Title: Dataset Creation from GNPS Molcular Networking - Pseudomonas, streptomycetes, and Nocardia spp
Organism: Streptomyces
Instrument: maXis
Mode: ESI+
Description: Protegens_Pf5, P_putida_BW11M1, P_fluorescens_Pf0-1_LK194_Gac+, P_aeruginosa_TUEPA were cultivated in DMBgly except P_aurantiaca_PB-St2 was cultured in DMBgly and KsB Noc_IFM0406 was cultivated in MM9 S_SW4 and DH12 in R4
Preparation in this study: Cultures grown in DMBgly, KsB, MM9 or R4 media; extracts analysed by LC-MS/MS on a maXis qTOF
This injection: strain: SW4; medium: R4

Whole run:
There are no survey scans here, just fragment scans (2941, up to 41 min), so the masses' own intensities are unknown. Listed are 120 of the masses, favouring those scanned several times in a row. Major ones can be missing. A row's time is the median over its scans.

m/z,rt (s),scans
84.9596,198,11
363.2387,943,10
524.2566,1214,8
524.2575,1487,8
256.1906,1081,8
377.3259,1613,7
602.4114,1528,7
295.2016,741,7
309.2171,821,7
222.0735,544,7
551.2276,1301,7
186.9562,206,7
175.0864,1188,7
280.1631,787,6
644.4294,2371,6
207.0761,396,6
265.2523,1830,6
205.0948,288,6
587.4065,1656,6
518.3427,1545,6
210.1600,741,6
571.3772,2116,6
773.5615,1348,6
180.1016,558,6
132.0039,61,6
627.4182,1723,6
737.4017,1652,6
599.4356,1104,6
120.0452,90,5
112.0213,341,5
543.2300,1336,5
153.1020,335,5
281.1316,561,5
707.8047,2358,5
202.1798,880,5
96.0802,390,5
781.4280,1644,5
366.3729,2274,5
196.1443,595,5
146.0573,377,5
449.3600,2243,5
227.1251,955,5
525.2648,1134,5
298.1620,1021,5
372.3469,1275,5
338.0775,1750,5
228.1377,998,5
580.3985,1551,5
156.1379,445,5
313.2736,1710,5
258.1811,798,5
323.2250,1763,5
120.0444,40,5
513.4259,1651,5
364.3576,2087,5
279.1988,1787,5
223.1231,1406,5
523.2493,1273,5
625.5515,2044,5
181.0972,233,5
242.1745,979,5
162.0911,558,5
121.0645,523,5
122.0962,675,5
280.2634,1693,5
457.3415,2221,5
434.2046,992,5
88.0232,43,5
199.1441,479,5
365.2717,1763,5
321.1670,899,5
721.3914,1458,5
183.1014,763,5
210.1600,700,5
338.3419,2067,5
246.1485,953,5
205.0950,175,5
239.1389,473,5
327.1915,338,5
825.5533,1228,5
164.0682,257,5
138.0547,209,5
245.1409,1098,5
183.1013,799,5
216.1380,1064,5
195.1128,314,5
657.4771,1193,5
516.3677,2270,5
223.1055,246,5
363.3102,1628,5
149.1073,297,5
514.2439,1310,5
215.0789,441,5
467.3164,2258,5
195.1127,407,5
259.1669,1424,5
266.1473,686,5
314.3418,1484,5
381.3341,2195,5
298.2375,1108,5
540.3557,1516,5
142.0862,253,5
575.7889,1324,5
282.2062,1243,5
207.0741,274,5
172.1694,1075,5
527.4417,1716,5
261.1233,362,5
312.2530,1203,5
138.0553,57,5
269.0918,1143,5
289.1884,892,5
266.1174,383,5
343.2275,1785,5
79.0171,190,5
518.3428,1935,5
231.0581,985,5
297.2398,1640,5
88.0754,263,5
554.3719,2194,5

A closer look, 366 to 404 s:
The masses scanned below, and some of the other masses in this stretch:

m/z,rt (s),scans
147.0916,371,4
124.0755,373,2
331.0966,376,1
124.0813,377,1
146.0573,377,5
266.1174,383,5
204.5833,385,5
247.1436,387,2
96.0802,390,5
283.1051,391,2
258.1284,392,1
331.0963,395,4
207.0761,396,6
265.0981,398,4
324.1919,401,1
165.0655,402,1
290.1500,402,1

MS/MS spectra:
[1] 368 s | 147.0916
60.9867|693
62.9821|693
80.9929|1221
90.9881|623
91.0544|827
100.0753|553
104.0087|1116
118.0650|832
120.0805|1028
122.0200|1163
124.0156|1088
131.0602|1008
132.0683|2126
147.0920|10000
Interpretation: Ion formula C9H11N2+; adduct and structure open. May be an in-source fragment.

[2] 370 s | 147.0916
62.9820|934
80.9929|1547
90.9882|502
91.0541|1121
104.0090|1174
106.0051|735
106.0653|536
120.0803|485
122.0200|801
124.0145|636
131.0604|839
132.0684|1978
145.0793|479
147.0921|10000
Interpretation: [M+H]+ of C9H10N2; a weak lead is Dimethylbenzimidazole, Cc1cc2nc[nH]c2cc1C or something close to it.

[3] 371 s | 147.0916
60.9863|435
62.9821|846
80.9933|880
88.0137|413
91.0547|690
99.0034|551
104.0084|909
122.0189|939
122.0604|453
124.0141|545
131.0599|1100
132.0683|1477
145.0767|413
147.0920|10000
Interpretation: [M+H]+ of C9H10N2; a weak lead is Dimethylbenzimidazole, Cc1cc2nc[nH]c2cc1C or something close to it.

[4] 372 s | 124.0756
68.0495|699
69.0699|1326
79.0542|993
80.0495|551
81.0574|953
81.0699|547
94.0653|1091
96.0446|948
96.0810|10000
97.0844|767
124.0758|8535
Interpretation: Likely formula C7H9NO ([M+H]+, ion C7H10NO+). Estimated probability 0.86.
Fragment ions:
  m/z 124.0758 C7H10NO+ (precursor)
  m/z 96.0810 C6H10N+ (loss of CO)
  m/z 96.0446 C5H6NO+ (loss of C2H4)
  m/z 94.0653 C6H8N+ (loss of CH2O)
  m/z 81.0699 C6H9+ (loss of HNCO)
  m/z 80.0495 C5H6N+ (loss of C2H4O)
  m/z 79.0542 C6H7+ (loss of CH3NO)
  m/z 69.0699 C5H9+ (loss of C2HNO)
  m/z 68.0495 C4H6N+ (loss of C3H4O)

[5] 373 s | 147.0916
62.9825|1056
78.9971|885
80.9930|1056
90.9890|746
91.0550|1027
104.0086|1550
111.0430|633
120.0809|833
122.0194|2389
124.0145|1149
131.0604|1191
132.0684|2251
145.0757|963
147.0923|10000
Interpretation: Ion formula C9H11N2+; adduct and structure open.

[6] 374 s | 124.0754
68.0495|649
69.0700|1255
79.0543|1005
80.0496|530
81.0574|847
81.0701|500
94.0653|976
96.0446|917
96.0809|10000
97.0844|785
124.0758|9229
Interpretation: Likely formula C7H9NO ([M+H]+, ion C7H10NO+). Estimated probability 0.86.
Fragment ions:
  m/z 124.0758 C7H10NO+ (precursor)
  m/z 96.0809 C6H10N+ (loss of CO)
  m/z 96.0446 C5H6NO+ (loss of C2H4)
  m/z 94.0653 C6H8N+ (loss of CH2O)
  m/z 81.0701 C6H9+ (loss of HNCO)
  m/z 80.0496 C5H6N+ (loss of C2H4O)
  m/z 79.0543 C6H7+ (loss of CH3NO)
  m/z 69.0700 C5H9+ (loss of C2HNO)
  m/z 68.0495 C4H6N+ (loss of C3H4O)

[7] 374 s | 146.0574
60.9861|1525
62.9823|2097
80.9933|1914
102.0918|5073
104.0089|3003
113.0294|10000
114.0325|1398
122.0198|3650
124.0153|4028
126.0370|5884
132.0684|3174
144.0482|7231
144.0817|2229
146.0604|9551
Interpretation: Unknown.

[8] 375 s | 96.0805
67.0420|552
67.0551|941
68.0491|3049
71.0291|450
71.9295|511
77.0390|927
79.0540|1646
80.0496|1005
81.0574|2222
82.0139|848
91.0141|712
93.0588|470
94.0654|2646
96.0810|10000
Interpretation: Ion formula C6H10N+; adduct and structure open. Estimated probability 1.00.
Fragment ions:
  m/z 96.0810 C6H10N+ (precursor)
  m/z 80.0496 C5H6N+ (loss of CH4)
  m/z 79.0540 C6H7+ (loss of NH3)
  m/z 68.0491 C4H6N+ (loss of C2H4)
  m/z 67.0551 C5H7+ (loss of CH3N)

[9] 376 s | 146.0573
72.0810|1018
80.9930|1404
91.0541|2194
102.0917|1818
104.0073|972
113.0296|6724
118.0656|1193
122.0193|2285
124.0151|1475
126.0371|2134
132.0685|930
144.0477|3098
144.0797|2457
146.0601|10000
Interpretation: By mass alone: 91.0541 C7H7+. Commonly read as 91.0541 (benzyl or tropylium), though other structures fit.

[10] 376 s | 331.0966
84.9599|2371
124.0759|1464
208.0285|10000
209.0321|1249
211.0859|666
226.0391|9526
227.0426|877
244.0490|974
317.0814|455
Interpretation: By mass alone: 124.0759 C7H10NO+.

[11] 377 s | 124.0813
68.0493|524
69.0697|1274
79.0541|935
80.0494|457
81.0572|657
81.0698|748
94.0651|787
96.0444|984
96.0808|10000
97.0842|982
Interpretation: Not annotated.

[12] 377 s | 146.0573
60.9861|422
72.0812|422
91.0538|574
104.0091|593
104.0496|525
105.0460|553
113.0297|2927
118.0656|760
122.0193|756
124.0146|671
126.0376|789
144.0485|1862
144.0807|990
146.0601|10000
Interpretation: By mass alone: 104.0496 C7H6N+, 91.0538 C7H7+. Commonly read as 91.0538 (benzyl or tropylium), though other structures fit.

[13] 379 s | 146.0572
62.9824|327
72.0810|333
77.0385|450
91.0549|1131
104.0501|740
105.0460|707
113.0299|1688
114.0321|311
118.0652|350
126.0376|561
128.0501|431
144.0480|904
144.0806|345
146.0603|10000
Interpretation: Ion formula probably C9H8NO+.

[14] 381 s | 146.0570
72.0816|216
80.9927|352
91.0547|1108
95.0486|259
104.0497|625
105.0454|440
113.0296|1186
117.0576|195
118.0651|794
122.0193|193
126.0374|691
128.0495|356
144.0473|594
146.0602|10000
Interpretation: Ion formula probably C9H8NO+.

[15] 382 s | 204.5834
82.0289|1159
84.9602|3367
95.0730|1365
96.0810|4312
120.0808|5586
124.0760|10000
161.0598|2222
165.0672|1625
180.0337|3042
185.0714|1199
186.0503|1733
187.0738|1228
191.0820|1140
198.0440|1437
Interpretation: No confident match or formula.

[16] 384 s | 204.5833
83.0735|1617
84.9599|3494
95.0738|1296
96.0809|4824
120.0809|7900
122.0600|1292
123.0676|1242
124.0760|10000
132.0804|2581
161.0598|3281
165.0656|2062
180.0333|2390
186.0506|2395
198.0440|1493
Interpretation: Not annotated.

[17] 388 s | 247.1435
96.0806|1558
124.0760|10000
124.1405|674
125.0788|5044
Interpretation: Possibly a dimer of the ion at 124.0760. By mass alone: 124.0760 C7H10NO+, 96.0806 C6H10N+.

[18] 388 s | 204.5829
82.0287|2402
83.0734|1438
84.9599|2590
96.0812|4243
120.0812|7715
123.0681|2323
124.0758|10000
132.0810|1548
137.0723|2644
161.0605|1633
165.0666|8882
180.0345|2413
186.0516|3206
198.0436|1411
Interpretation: Unassigned.

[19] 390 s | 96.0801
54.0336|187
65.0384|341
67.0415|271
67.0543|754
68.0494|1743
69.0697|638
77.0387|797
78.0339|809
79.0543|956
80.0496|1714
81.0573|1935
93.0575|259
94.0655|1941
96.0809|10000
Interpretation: Ion formula C6H10N+; adduct and structure open. Estimated probability 1.00.
Fragment ions:
  m/z 96.0809 C6H10N+ (precursor)
  m/z 80.0496 C5H6N+ (loss of CH4)
  m/z 79.0543 C6H7+ (loss of NH3)
  m/z 69.0697 C5H9+ (loss of HCN)
  m/z 68.0494 C4H6N+ (loss of C2H4)
  m/z 67.0543 C5H7+ (loss of CH3N)
  m/z 65.0384 C5H5+ (loss of CH5N)
  m/z 54.0336 C3H4N+ (loss of C3H6)

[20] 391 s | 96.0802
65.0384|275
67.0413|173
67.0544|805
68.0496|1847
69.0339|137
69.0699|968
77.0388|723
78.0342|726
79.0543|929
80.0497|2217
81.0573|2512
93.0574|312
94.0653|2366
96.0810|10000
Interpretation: Ion formula C6H10N+; adduct and structure open. Estimated probability 1.00.
Fragment ions:
  m/z 96.0810 C6H10N+ (precursor)
  m/z 80.0497 C5H6N+ (loss of CH4)
  m/z 79.0543 C6H7+ (loss of NH3)
  m/z 69.0699 C5H9+ (loss of HCN)
  m/z 68.0496 C4H6N+ (loss of C2H4)
  m/z 67.0544 C5H7+ (loss of CH3N)
  m/z 65.0384 C5H5+ (loss of CH5N)

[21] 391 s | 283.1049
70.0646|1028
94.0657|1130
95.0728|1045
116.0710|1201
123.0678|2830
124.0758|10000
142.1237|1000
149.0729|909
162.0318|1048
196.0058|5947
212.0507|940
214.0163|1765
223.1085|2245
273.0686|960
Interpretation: [M+Na]+ of C14H16N2O3; a weak lead is 3-(1H-indol-3-yl)-2-(2-oxopropylamino)propanoic acid, CC(=O)CNC(Cc1c[nH]c2ccccc12)C(=O)O or something close to it. Another ion of the same compound would help confirm this. Estimated probability 0.50.
Fragment ions:
  m/z 223.1085 C11H15N2O3+ (loss of C3HNa)
  m/z 124.0758 C7H10NO+
  m/z 123.0678 C7H9NO+•
  m/z 116.0710 C5H10NO2+
  m/z 94.0657 C6H8N+
  m/z 70.0646 C4H8N+

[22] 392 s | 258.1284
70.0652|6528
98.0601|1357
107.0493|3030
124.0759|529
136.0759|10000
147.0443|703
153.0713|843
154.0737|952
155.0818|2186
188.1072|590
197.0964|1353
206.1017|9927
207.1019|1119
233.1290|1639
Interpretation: By mass alone: 155.0818 C7H11N2O2+, 136.0759 C8H10NO+, 124.0759 C7H10NO+, 107.0493 C7H7O+, 98.0601 C5H8NO+, 70.0652 C4H8N+. Commonly read as 136.0759 (tyrosine immonium), 70.0652 (proline immonium), though other structures fit.

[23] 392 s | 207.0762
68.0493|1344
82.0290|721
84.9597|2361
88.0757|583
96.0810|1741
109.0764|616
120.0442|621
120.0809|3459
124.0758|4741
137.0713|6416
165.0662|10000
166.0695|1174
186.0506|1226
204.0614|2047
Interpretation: Ion formula C10H11N2O3+; adduct and structure open. Estimated probability 0.96.
Fragment ions:
  m/z 165.0662 C8H9N2O2+ (loss of C2H2O)
  m/z 137.0713 C7H9N2O+ (loss of C3H2O2)
  m/z 124.0758 C7H10NO+ (loss of C3HNO2)
  m/z 120.0809 C8H10N+ (loss of C2HNO3)
  m/z 120.0442 C7H6NO+ (loss of C3H5NO2)
  m/z 109.0764 C6H9N2+ (loss of C4H2O3)
  m/z 82.0290 C4H4NO+
  m/z 68.0493 C4H6N+

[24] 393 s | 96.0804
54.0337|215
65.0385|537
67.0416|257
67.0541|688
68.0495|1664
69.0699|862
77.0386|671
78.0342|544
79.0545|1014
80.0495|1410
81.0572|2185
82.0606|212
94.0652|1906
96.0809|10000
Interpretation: Ion formula C6H10N+; adduct and structure open. Estimated probability 1.00.
Fragment ions:
  m/z 96.0809 C6H10N+ (precursor)
  m/z 80.0495 C5H6N+ (loss of CH4)
  m/z 79.0545 C6H7+ (loss of NH3)
  m/z 69.0699 C5H9+ (loss of HCN)
  m/z 68.0495 C4H6N+ (loss of C2H4)
  m/z 67.0541 C5H7+ (loss of CH3N)
  m/z 65.0385 C5H5+ (loss of CH5N)
  m/z 54.0337 C3H4N+ (loss of C3H6)

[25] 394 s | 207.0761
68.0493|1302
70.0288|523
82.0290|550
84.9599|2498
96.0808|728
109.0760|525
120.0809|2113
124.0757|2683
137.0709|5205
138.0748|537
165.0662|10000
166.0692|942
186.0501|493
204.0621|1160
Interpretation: Ion formula C10H11N2O3+; adduct and structure open. Estimated probability 0.96.
Fragment ions:
  m/z 165.0662 C8H9N2O2+ (loss of C2H2O)
  m/z 137.0709 C7H9N2O+ (loss of C3H2O2)
  m/z 124.0757 C7H10NO+ (loss of C3HNO2)
  m/z 120.0809 C8H10N+ (loss of C2HNO3)
  m/z 109.0760 C6H9N2+ (loss of C4H2O3)
  m/z 82.0290 C4H4NO+
  m/z 70.0288 C3H4NO+
  m/z 68.0493 C4H6N+

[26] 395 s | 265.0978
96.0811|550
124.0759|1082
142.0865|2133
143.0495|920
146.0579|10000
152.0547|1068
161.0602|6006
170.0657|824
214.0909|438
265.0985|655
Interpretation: By mass alone: 142.0865 C7H12NO2+, 124.0759 C7H10NO+, 96.0811 C6H10N+.

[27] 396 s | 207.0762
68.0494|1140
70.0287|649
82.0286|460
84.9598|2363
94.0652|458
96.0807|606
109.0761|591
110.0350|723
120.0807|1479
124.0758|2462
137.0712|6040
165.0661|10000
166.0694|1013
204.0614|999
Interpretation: Ion formula C10H11N2O3+; adduct and structure open. Estimated probability 0.96.
Fragment ions:
  m/z 165.0661 C8H9N2O2+ (loss of C2H2O)
  m/z 137.0712 C7H9N2O+ (loss of C3H2O2)
  m/z 124.0758 C7H10NO+ (loss of C3HNO2)
  m/z 120.0807 C8H10N+ (loss of C2HNO3)
  m/z 109.0761 C6H9N2+ (loss of C4H2O3)
  m/z 94.0652 C6H8N+
  m/z 82.0286 C4H4NO+
  m/z 70.0287 C3H4NO+
  m/z 68.0494 C4H6N+

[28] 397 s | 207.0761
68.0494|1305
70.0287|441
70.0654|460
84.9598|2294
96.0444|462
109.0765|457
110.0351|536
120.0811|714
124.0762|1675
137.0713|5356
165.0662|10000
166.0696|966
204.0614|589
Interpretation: Ion formula C10H11N2O3+; adduct and structure open. Estimated probability 0.96.
Fragment ions:
  m/z 165.0662 C8H9N2O2+ (loss of C2H2O)
  m/z 137.0713 C7H9N2O+ (loss of C3H2O2)
  m/z 124.0762 C7H10NO+ (loss of C3HNO2)
  m/z 120.0811 C8H10N+ (loss of C2HNO3)
  m/z 109.0765 C6H9N2+ (loss of C4H2O3)
  m/z 96.0444 C5H6NO+
  m/z 70.0654 C4H8N+
  m/z 70.0287 C3H4NO+
  m/z 68.0494 C4H6N+

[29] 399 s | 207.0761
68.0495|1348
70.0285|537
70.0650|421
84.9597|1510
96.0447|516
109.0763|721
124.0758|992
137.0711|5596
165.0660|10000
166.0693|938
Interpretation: Ion formula C10H11N2O3+; adduct and structure open. Estimated probability 0.96.
Fragment ions:
  m/z 165.0660 C8H9N2O2+ (loss of C2H2O)
  m/z 137.0711 C7H9N2O+ (loss of C3H2O2)
  m/z 124.0758 C7H10NO+ (loss of C3HNO2)
  m/z 109.0763 C6H9N2+ (loss of C4H2O3)
  m/z 96.0447 C5H6NO+
  m/z 70.0650 C4H8N+
  m/z 70.0285 C3H4NO+
  m/z 68.0495 C4H6N+

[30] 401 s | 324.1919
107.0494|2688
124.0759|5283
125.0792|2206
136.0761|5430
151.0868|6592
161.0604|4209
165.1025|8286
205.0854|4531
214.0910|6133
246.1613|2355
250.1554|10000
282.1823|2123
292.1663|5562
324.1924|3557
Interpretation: Precursor loses CH4O to 292.1663, C2H2O to 282.1823. Candidate ion formulas, none certain: C16H26N3O4+ 0.77. Top candidate: [M+H]+ of C16H25N3O4. Under C16H26N3O4+: peaks explained: 292.1663 C15H22N3O3+, 282.1823 C14H24N3O3+, 250.1554 C13H20N3O2+, 246.1613 C14H20N3O+, 205.0854 C12H13O3+, 165.1025 C9H13N2O+, 161.0604 C10H9O2+, 151.0868 C8H11N2O+, 136.0761 C8H10NO+, 124.0759 C7H10NO+, 107.0494 C7H7O+.

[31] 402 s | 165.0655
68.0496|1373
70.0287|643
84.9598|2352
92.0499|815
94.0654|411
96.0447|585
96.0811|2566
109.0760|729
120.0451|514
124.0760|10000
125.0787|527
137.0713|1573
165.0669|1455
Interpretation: Ion formula probably C8H9N2O2+. Some main peaks are unassigned, so the spectrum may be mixed.

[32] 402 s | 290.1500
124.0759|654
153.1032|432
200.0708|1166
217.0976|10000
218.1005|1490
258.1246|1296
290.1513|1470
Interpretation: Ion formula probably C15H20N3O3+. Estimated probability 0.65.
Fragment ions:
  m/z 290.1513 C15H20N3O3+ (precursor)
  m/z 258.1246 C14H16N3O2+ (loss of CH4O)
  m/z 217.0976 C12H13N2O2+ (loss of C3H7NO)
  m/z 200.0708 C12H10NO2+ (loss of C3H10N2O)
  m/z 153.1032 C8H13N2O+
  m/z 124.0759 C7H10NO+

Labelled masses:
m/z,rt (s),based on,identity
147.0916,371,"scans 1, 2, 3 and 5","tentatively Dimethylbenzimidazole or an isomer, C9H10N2 [M+H]+"
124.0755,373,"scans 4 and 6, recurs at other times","probably C7H9NO [M+H]+ (perhaps background, or a peak's tail)"
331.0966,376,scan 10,unknown
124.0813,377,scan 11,unknown
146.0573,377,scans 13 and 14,tentatively C9H8NO+
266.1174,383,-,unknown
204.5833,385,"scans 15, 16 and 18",unknown
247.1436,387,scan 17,unknown
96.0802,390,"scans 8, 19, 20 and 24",C6H10N+
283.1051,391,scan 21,"tentatively 3-(1H-indol-3-yl)-2-(2-oxopropylamino)propanoic acid or an isomer, C14H16N2O3 [M+Na]+"
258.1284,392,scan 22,unknown
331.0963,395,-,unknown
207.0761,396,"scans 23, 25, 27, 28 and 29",C10H11N2O3+
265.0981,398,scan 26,unknown
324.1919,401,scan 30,unknown
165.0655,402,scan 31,tentatively C8H9N2O2+ (the spectrum may be mixed)
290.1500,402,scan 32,tentatively C15H20N3O3+